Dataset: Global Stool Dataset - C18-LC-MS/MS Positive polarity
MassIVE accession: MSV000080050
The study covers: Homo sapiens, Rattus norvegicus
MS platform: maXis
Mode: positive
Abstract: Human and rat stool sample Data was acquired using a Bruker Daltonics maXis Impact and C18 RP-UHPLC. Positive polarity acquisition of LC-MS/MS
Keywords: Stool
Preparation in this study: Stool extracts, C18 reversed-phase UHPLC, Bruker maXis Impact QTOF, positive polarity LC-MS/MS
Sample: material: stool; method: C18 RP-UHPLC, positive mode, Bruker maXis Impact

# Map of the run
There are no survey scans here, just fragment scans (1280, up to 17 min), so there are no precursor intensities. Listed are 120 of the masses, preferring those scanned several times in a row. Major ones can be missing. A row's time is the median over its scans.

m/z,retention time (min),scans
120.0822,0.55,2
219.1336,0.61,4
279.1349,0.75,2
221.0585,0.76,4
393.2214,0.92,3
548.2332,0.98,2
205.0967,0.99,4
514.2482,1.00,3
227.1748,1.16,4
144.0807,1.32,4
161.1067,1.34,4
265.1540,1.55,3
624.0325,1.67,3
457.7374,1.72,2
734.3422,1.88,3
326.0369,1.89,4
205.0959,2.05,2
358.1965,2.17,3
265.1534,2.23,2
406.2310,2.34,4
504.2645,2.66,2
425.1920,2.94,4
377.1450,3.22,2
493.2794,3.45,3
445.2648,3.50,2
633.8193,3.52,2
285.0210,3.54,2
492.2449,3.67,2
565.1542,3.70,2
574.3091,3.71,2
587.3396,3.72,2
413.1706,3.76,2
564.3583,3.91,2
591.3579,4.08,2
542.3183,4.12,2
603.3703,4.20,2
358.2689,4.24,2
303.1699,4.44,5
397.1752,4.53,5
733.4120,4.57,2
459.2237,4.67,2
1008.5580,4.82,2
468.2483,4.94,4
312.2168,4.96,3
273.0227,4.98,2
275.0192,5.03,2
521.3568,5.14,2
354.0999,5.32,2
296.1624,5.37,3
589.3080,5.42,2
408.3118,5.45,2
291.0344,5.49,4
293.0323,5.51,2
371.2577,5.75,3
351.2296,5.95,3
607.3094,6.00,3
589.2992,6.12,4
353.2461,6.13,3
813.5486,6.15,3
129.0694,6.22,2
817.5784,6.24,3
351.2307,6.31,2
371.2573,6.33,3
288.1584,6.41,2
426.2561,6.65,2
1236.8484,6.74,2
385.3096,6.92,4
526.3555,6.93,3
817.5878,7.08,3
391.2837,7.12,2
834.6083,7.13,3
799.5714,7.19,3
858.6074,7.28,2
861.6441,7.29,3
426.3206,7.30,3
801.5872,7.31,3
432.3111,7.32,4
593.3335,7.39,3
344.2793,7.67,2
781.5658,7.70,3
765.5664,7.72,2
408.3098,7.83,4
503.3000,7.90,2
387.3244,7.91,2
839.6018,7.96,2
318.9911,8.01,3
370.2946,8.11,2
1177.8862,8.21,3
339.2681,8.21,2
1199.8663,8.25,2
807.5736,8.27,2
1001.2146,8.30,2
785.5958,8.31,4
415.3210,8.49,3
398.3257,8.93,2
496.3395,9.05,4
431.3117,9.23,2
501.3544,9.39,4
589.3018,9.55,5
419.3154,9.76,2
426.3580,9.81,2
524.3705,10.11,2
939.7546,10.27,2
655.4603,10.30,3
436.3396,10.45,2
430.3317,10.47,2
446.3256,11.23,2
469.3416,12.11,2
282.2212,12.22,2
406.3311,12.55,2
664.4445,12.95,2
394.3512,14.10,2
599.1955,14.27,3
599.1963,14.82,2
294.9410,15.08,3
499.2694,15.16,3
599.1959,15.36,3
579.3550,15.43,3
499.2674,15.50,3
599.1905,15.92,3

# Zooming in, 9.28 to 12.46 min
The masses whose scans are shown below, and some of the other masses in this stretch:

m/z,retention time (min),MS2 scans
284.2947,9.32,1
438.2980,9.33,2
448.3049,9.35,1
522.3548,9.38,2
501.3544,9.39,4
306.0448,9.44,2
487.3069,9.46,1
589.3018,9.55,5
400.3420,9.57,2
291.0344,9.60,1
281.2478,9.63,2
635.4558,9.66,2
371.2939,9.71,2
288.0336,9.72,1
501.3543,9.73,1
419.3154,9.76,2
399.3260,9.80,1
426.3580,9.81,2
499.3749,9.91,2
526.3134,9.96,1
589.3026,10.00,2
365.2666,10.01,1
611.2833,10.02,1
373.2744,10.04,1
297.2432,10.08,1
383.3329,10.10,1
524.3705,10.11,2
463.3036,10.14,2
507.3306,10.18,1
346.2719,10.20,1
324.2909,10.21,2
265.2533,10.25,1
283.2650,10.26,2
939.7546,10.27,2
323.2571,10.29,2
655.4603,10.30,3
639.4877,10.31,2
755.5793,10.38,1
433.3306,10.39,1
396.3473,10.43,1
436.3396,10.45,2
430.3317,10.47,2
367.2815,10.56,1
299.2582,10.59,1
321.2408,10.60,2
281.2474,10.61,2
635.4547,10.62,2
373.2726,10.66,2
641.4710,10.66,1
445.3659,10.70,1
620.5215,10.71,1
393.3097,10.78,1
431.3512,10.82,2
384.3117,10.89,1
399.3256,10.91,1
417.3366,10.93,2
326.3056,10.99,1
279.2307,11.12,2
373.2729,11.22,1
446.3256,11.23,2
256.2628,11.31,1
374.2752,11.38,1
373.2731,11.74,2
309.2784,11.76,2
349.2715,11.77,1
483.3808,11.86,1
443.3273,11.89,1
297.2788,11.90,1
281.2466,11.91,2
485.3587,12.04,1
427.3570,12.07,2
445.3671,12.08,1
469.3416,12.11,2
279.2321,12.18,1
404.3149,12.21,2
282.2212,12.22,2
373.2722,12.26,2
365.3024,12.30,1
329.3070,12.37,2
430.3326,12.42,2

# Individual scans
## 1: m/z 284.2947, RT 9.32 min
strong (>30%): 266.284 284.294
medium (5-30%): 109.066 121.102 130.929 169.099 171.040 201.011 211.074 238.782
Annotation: The ion is C18H38NO+. Possibly formed in the source.
Assigned peaks: 121.102: C9H13+; 266.284: C18H36N+ loss of H2O; 284.294: C18H38NO+ (precursor)

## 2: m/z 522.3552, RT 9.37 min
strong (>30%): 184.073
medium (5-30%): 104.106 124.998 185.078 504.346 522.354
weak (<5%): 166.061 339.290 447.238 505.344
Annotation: [M+H]+ of LPC 18:1, C26H52NO7P (rule-based lipid annotation).
Assigned peaks: 104.106: C5H14NO+; 184.073: C5H15NO4P+; 339.290: C21H39O3+ loss of C5H14NO4P; 504.346: C26H51NO6P+ loss of H2O; 522.354: C26H53NO7P+ (precursor)

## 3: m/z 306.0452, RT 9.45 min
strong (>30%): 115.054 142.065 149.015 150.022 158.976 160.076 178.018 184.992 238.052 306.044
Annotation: C16H14Cl2NO+; most likely C16H13Cl2NO as [M+H]+. No structure assigned.
Candidates for C16H13Cl2NO [M+H]+, with the chance of each: 0.30 ON=C1CCC(c2ccc(Cl)c(Cl)c2)c2ccccc21; 0.04 O=C1CCC(c2ccc(Cl)c(Cl)c2)c2ccccc2N1; 0.66 other
Assigned peaks: 115.054: C9H7+ loss of C7H7Cl2NO; 142.065: C10H8N+ loss of C6H6Cl2O; 149.015: C9H6Cl+ loss of C7H8ClNO; 150.022: C9H7Cl+•; 158.976: C7H5Cl2+ loss of C9H9NO; 160.076: C10H10NO+ loss of C6H4Cl2; 184.992: C9H7Cl2+ loss of C7H7NO; 306.044: C16H14Cl2NO+ (precursor)

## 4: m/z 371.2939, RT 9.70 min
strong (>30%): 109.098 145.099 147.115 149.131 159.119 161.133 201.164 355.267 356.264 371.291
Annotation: Formula: undetermined. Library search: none.

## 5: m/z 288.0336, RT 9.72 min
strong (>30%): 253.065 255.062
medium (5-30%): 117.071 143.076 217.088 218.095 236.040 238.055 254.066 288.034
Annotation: Tentative composition C16H12Cl2N+.
Assigned peaks: 218.095: C16H12N+ loss of Cl2; 236.040: C16H9Cl+•; 238.055: C16H11Cl+•; 253.065: C16H12ClN+•; 288.034: C16H12Cl2N+ (precursor)

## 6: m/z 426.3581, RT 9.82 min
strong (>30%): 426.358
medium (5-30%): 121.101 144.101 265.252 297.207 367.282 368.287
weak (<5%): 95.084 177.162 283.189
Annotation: The ion is C25H48NO4+. Likely class: Fatty Acyls.
Assigned peaks: 121.101: C9H13+; 144.101: C7H14NO2+; 177.162: C13H21+; 265.252: C18H33O+ loss of C7H15NO3; 283.189: C16H27O4+ loss of C9H21N; 367.282: C22H39O4+ loss of C3H9N; 426.358: C25H48NO4+ (precursor)

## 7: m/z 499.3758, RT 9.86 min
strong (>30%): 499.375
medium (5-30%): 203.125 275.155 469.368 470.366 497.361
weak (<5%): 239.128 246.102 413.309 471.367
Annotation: Formula: undetermined. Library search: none.

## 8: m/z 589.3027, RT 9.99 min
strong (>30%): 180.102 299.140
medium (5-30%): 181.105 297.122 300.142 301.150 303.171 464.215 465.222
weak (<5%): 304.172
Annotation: [M+H]+ of C33H40N4O6; a weak lead is C=CC1=C(C)C(Cc2[nH]c(Cc3[nH]c(C=C4NC(=O)C(C)=C4CC)c(C)c3CCC(=O)O)c(CCC(=O)O)c2C)NC1=O or something close to it. Likely class: Tetrapyrroles and derivatives.
Assigned peaks: 180.102: C10H14NO2+; 297.122: C17H17N2O3+; 299.140: C17H19N2O3+; 301.150: C12H21N4O5+; 303.171: C17H23N2O3+; 464.215: C26H30N3O5+ loss of C7H11NO

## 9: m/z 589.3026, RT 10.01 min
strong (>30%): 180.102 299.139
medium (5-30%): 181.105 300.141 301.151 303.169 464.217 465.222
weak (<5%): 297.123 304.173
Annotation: [M+H]+ of C33H40N4O6; a weak lead is C=CC1=C(C)C(Cc2[nH]c(Cc3[nH]c(C=C4NC(=O)C(C)=C4CC)c(C)c3CCC(=O)O)c(CCC(=O)O)c2C)NC1=O or something close to it. Likely class: Tetrapyrroles and derivatives.
Assigned peaks: 180.102: C10H14NO2+; 297.123: C17H17N2O3+; 299.139: C17H19N2O3+; 303.169: C17H23N2O3+; 464.217: C26H30N3O5+ loss of C7H11NO

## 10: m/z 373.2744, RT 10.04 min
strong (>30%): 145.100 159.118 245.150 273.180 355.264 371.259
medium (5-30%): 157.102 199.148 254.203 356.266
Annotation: Losses from the precursor: H2O to 355.264. Formula: undetermined. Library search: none.

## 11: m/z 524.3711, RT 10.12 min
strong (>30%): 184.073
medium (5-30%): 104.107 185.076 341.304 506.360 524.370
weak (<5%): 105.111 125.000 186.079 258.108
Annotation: lysophosphatidylcholine; LPC 18:0; C26H54NO7P; [M+H]+. The spectrum gives chain length, not branching or attachment site.
Assigned peaks: 104.107: C5H14NO+; 184.073: C5H15NO4P+; 258.108: C8H21NO6P+; 341.304: C21H41O3+ loss of C5H14NO4P; 506.360: C26H53NO6P+ loss of H2O; 524.370: C26H55NO7P+ (precursor)

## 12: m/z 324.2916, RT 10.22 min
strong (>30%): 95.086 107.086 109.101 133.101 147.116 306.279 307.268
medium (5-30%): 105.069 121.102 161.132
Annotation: C20H38NO2+; most likely C20H37NO2 as [M+H]+. No structure assigned.
Assigned peaks: 95.086: C7H11+; 105.069: C8H9+; 107.086: C8H11+; 109.101: C8H13+; 121.102: C9H13+; 133.101: C10H13+; 147.116: C11H15+; 161.132: C12H17+; 306.279: C20H36NO+ loss of H2O

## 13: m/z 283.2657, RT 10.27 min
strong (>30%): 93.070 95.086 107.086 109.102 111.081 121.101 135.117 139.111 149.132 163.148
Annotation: Formula: undetermined. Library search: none.

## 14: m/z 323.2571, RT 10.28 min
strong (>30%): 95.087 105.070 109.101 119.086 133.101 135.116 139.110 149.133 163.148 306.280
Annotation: The ion is C20H35O3+.
Assigned peaks: 105.070: C8H9+; 109.101: C8H13+; 133.101: C10H13+ loss of C10H22O3; 135.116: C10H15+ loss of C10H20O3; 149.133: C11H17+ loss of C9H18O3; 163.148: C12H19+ loss of C8H16O3

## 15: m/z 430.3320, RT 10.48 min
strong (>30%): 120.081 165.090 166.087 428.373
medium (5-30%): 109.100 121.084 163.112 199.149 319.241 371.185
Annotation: Tentative composition C27H44NO3+.

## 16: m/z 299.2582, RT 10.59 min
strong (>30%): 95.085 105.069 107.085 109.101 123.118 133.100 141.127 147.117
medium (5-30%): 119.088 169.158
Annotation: Tentatively 10-Oxooctadecanoic acid, CCCCCCCCC(=O)CCCCCCCCC(=O)O (C18H34O3, [M+H]+). Likely class: Fatty Acyls.
Candidates for C18H34O3 [M+H]+, with the chance of each: 0.59 10-Oxooctadecanoic acid, CCCCCCCCC(=O)CCCCCCCCC(=O)O; 0.41 other
Assigned peaks: 95.085: C7H11+; 105.069: C8H9+; 107.085: C8H11+; 109.101: C8H13+ loss of C10H22O3; 123.118: C9H15+ loss of C9H20O3; 133.100: C10H13+; 141.127: C9H17O+ loss of C9H18O2; 147.117: C11H15+; 169.158: C11H21O+ loss of C7H14O2

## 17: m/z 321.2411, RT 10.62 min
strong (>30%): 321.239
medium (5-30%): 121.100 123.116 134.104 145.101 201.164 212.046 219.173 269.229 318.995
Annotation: Elutes with scan 16, and together they fit one molecule, C18H34O3, as [M+H]+ there and [M+Na]+ here. The ion is then C18H34NaO3+.

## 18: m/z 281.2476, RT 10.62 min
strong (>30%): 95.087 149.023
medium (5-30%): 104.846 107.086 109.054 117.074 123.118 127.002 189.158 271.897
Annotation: Comes out with scan 16, and the two masses fit one molecule, C18H34O3, as [M+H]+ there and [M+H-H2O]+ here. So this ion is probably C18H33O2+.

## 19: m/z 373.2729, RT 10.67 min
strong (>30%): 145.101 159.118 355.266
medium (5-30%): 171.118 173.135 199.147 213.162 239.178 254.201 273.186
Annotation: The ion is C24H37O3+. A better scan would help confirm this.

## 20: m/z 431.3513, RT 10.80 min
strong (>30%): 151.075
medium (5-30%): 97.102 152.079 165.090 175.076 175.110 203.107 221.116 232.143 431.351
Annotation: Tentative composition C28H47O3+.
Assigned peaks: 97.102: C7H13+; 151.075: C9H11O2+; 165.090: C10H13O2+; 175.110: C12H15O+; 203.107: C13H15O2+; 221.116: C13H17O3+; 431.351: C28H47O3+ (precursor)

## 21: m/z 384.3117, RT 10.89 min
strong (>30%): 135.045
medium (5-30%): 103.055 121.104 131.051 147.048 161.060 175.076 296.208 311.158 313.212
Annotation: Low-mass fragments fit 103.055 C8H7+. Formula: undetermined. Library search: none.

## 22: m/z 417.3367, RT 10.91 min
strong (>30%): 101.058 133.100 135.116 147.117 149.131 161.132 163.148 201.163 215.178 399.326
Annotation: Level 3: related to the [M+H-H2O]+ ion of a known compound, COC(=O)CCC(C)C1CCC2C3C(O)CC4CC(O)CCC4(C)C3CCC12C, with +C2H4 (+28.0313 Da). That gives C27H45O3+. The formula is firmer than the structure.
Assigned peaks: 133.100: C10H13+; 135.116: C10H15+; 147.117: C11H15+; 161.132: C12H17+; 163.148: C12H19+; 201.163: C15H21+; 215.178: C16H23+; 399.326: C27H43O2+ loss of H2O

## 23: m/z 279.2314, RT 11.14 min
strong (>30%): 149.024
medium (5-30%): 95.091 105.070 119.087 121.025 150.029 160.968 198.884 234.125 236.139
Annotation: Tentative composition C18H31O2+. Some main peaks are unassigned, so the spectrum may be mixed.

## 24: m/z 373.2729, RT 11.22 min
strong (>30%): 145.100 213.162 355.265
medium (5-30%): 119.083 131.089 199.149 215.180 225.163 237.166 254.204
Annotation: Formula: undetermined. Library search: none.

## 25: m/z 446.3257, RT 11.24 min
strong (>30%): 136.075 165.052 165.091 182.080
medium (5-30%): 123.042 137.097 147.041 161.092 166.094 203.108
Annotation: The ion is C27H44NO4+. Likely class: Carboxylic acids and derivatives.
Assigned peaks: 136.075: C8H10NO+; 165.091: C10H13O2+; 182.080: C9H12NO3+

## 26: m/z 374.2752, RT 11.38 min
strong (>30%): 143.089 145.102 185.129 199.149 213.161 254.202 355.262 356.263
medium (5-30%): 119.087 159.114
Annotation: Low-mass fragments fit 145.102 C11H13+. Formula: undetermined. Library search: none.

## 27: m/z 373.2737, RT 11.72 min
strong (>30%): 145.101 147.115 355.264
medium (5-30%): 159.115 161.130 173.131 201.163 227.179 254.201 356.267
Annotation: cholic acid, CC(CCC(=O)O)C1CCC2C3C(O)CC4CC(O)CCC4(C)C3CC(O)C12C or a close isomer (C24H40O5, [M+H-2H2O]+). Likely class: Steroids and steroid derivatives.
Candidates for C24H40O5 [M+H-2H2O]+, with the chance of each: 0.48 cholic acid, CC(CCC(=O)O)C1CCC2C3C(O)CC4CC(O)CCC4(C)C3CC(O)C12C; 0.05 CC(CCC(=O)O)C1CCC2C3C(O)CC4CC(O)CCC4(C)C3C(O)CC12C; 0.04 1,3,12-Trihydroxycholan-24-oic acid, CC(CCC(=O)O)C1CCC2C3CCC4CC(O)CC(O)C4(C)C3CC(O)C12C; 0.03 1beta,3alpha,7alpha-Trihydroxy-5beta-cholan-24-oic Acid, CC(CCC(=O)O)C1CCC2C3C(O)CC4CC(O)CC(O)C4(C)C3CCC12C; 0.03 avicholic acid, CC(CCC(=O)O)C1C(O)CC2C3C(O)CC4CC(O)CCC4(C)C3CCC21C; 0.37 other
Assigned peaks: 145.101: C11H13+; 173.131: C13H17+; 201.163: C15H21+ loss of C9H16O3; 227.179: C17H23+ loss of C7H14O3; 254.201: C19H26+•; 355.264: C24H35O2+ loss of H2O

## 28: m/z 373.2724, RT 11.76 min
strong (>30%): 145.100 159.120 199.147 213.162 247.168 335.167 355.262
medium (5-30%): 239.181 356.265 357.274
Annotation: The ion is C24H37O3+. Some main peaks are unassigned, so the spectrum may be mixed.

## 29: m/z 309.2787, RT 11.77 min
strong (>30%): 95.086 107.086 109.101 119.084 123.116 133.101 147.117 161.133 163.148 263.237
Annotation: The ion is C20H37O2+. Likely class: Fatty Acyls.
Assigned peaks: 107.086: C8H11+; 109.101: C8H13+; 123.116: C9H15+ loss of C11H22O2; 133.101: C10H13+; 147.117: C11H15+; 163.148: C12H19+ loss of C8H18O2; 263.237: C18H31O+ loss of C2H6O

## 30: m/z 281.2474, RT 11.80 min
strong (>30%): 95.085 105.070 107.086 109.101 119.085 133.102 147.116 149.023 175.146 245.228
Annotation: The ion is C18H33O2+.
Assigned peaks: 95.085: C7H11+ loss of C11H22O2; 105.070: C8H9+; 107.086: C8H11+ loss of C10H22O2; 109.101: C8H13+ loss of C10H20O2; 119.085: C9H11+; 133.102: C10H13+; 147.116: C11H15+

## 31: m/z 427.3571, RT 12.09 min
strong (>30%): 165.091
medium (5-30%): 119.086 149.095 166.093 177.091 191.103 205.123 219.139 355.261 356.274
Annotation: Tentative composition C29H47O2+. A better scan would help confirm this.
Candidates for C29H46O2 [M+H]+, with the chance of each: 0.05 Cc1c(C)c2c(c(C)c1O)CCC(C)(CCCC(C)CC=CC(C)C=CCC(C)C)O2; 0.05 CC(C)=CCCC(C)=CCCC(C)CCCC1(C)CCc2c(C)c(O)c(C)c(C)c2O1; 0.90 other
Assigned peaks: 119.086: C9H11+; 149.095: C10H13O+; 165.091: C10H13O2+; 177.091: C11H13O2+; 205.123: C13H17O2+; 355.261: C24H35O2+ loss of C5H12

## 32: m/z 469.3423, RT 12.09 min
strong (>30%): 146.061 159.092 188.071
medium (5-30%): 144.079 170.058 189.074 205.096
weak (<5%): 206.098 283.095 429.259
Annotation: C29H45N2O3+; most likely C29H44N2O3 as [M+H]+. No structure assigned. Likely class: Carboxylic acids and derivatives.
Assigned peaks: 144.079: C10H10N+; 146.061: C9H8NO+; 188.071: C11H10NO2+; 205.096: C11H13N2O2+

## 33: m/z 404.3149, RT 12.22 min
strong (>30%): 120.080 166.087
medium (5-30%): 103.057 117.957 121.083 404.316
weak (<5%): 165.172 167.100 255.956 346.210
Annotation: Likely Phe-C16:0, CCCCCCCCCCCCCCCC(=O)NC(Cc1ccccc1)C(=O)O or a close isomer (C25H41NO3, [M+H]+). Likely class: Carboxylic acids and derivatives. A better scan would help confirm this.
Candidates for C25H41NO3 [M+H]+, with the chance of each: 0.42 Phe-C16:0, CCCCCCCCCCCCCCCC(=O)NC(Cc1ccccc1)C(=O)O; 0.58 other
Assigned peaks: 120.080: C8H10N+; 166.087: C9H12NO2+; 404.316: C25H42NO3+ (precursor)

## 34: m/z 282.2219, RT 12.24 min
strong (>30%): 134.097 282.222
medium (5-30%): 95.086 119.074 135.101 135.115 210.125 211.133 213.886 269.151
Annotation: Likely DBDPA, CC(C)(C)c1ccc(Nc2ccc(C(C)(C)C)cc2)cc1 or a close isomer (C20H27N, [M+H]+). A better scan would help confirm this.
Candidates for C20H27N [M+H]+, with the chance of each: 0.34 DBDPA, CC(C)(C)c1ccc(Nc2ccc(C(C)(C)C)cc2)cc1; 0.12 N-phenyl-4-(2,4,4-trimethylpentan-2-yl)aniline, CC(C)(C)CC(C)(C)c1ccc(Nc2ccccc2)cc1; 0.54 other
Assigned peaks: 134.097: C9H12N+ loss of C11H16; 282.222: C20H28N+ (precursor)

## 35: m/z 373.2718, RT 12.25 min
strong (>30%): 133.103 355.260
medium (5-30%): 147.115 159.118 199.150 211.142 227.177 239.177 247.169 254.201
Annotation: Losses from the precursor: H2O to 355.260. Formula: undetermined. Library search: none.

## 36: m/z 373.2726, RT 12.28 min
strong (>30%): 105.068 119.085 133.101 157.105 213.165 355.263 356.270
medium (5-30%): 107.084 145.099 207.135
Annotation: Losses from the precursor: H2O to 355.263. Low-mass fragments fit 133.101 C10H13+, 119.085 C9H11+. Formula: undetermined. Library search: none.

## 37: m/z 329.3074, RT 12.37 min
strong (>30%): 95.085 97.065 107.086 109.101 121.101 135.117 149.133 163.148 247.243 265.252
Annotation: C20H41O3+; most likely C20H40O3 as [M+H]+. No structure assigned.
Candidates for C20H40O3 [M+H]+, with the chance of each: 0.07 ethyl 18-hydroxyoctadecanoate, CCOC(=O)CCCCCCCCCCCCCCCCCO; 0.05 ethyl 12-hydroxyoctadecanoate, CCCCCCC(O)CCCCCCCCCCC(=O)OCC; 0.03 ethyl 10-hydroxyoctadecanoate, CCCCCCCCC(O)CCCCCCCCC(=O)OCC; 0.03 ethyl 9-hydroxyoctadecanoate, CCCCCCCCCC(O)CCCCCCCC(=O)OCC; 0.82 other
Assigned peaks: 95.085: C7H11+; 97.065: C6H9O+; 107.086: C8H11+; 109.101: C8H13+; 121.101: C9H13+; 135.117: C10H15+; 149.133: C11H17+; 163.148: C12H19+; 247.243: C18H31+; 265.252: C18H33O+

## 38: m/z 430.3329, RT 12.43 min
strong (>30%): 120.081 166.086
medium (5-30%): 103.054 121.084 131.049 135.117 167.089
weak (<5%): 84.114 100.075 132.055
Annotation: C27H44NO3+; most likely C27H43NO3 as [M+H]+. No structure assigned. Likely class: Carboxylic acids and derivatives.
Assigned peaks: 100.075: C5H10NO+; 103.054: C8H7+; 120.081: C8H10N+; 131.049: C9H7O+; 135.117: C10H15+; 166.086: C9H12NO2+

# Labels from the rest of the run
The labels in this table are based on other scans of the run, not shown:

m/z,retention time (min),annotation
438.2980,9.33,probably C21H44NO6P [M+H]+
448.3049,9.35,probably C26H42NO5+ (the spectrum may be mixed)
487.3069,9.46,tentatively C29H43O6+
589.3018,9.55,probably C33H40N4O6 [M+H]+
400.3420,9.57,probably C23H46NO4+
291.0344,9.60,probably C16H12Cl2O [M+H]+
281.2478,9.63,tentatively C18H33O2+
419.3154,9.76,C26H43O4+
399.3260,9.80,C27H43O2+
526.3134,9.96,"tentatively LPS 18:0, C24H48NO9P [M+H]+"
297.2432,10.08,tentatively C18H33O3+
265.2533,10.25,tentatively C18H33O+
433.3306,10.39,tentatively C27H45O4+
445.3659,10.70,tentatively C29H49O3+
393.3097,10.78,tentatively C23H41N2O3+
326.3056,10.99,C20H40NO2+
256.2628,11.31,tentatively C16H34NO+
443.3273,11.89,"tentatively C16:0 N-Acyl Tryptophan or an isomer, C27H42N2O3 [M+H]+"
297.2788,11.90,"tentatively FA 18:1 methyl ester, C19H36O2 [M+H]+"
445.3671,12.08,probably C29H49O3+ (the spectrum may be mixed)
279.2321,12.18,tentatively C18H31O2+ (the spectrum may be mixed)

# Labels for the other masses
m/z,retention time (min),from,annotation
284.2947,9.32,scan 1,C18H38NO+
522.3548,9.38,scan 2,"LPC 18:1, C26H52NO7P [M+H]+"
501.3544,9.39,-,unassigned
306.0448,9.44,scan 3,probably C16H13Cl2NO [M+H]+
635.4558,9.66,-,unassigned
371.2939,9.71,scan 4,unassigned
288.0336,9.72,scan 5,tentatively C16H12Cl2N+
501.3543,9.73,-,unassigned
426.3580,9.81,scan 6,C25H48NO4+
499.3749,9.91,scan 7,unassigned
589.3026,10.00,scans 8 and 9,"tentatively C=CC1=C(C)C(Cc2[nH]c(Cc3[nH]c(C=C4NC(=O)C(C)=C4CC)c(C)c3CCC(=O)O)c(CCC(=O)O)c2C)NC1=O or an isomer, C33H40N4O6 [M+H]+"
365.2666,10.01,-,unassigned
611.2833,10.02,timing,probably [M+Na]+ of the molecule that gives 589.3026 (C33H40N4O6)
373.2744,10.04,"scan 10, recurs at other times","unassigned (perhaps background, or a peak's tail)"
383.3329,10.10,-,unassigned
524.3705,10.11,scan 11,"LPC 18:0, C26H54NO7P [M+H]+"
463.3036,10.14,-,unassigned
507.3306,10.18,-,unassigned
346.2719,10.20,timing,probably [M+Na]+ of the molecule that gives 324.2909 (C20H37NO2)
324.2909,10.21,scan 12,probably C20H37NO2 [M+H]+
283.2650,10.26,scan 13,unassigned
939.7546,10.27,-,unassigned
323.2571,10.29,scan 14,C20H35O3+
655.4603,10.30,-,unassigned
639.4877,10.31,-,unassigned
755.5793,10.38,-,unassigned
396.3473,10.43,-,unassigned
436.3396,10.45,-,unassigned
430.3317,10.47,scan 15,tentatively C27H44NO3+
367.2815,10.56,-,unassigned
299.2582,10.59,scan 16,"tentatively 10-Oxooctadecanoic acid, C18H34O3 [M+H]+"
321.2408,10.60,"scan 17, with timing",probably [M+Na]+ of the molecule that gives 299.2582 (tentatively 10-Oxooctadecanoic acid)
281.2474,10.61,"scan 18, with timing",probably [M+H-H2O]+ of the molecule that gives 299.2582 (tentatively 10-Oxooctadecanoic acid)
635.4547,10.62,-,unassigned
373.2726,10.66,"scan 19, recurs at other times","probably C24H37O3+ (perhaps background, or a peak's tail)"
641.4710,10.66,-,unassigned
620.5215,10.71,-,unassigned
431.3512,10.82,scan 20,tentatively C28H47O3+
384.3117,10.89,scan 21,unassigned
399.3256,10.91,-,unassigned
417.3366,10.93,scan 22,C27H45O3+
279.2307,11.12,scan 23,tentatively C18H31O2+ (the spectrum may be mixed)
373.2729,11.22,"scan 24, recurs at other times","unassigned (perhaps background, or a peak's tail)"
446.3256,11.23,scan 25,C27H44NO4+
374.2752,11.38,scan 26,unassigned
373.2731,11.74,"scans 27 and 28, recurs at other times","cholic acid or an isomer, C24H40O5 [M+H-2H2O]+ (perhaps background, or a peak's tail)"
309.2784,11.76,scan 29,C20H37O2+
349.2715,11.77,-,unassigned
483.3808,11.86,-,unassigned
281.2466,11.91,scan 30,C18H33O2+
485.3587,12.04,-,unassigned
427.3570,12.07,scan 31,tentatively C29H47O2+
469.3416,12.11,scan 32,probably C29H44N2O3 [M+H]+
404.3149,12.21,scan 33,"likely Phe-C16:0 or an isomer, C25H41NO3 [M+H]+"
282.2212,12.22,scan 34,"likely DBDPA or an isomer, C20H27N [M+H]+, usually a lab contaminant"
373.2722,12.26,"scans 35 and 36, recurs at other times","unassigned (perhaps background, or a peak's tail)"
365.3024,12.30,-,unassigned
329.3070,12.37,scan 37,probably C20H40O3 [M+H]+
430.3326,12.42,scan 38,probably C27H43NO3 [M+H]+

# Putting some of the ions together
- At 10.00 min, 2 masses probably come from one molecule, tentatively C=CC1=C(C)C(Cc2[nH]c(Cc3[nH]c(C=C4NC(=O)C(C)=C4CC)c(C)c3CCC(=O)O)c(CCC(=O)O)c2C)NC1=O or an isomer (C33H40N4O6): 589.3026 [M+H]+ and 611.2833 [M+Na]+.
- At 10.21 min, 2 masses probably come from one molecule, C20H37NO2: 324.2909 [M+H]+ and 346.2719 [M+Na]+.
- At 10.59 min, 3 masses probably come from one molecule, tentatively 10-Oxooctadecanoic acid (C18H34O3): 299.2582 [M+H]+, 321.2408 [M+Na]+ and 281.2474 [M+H-H2O]+.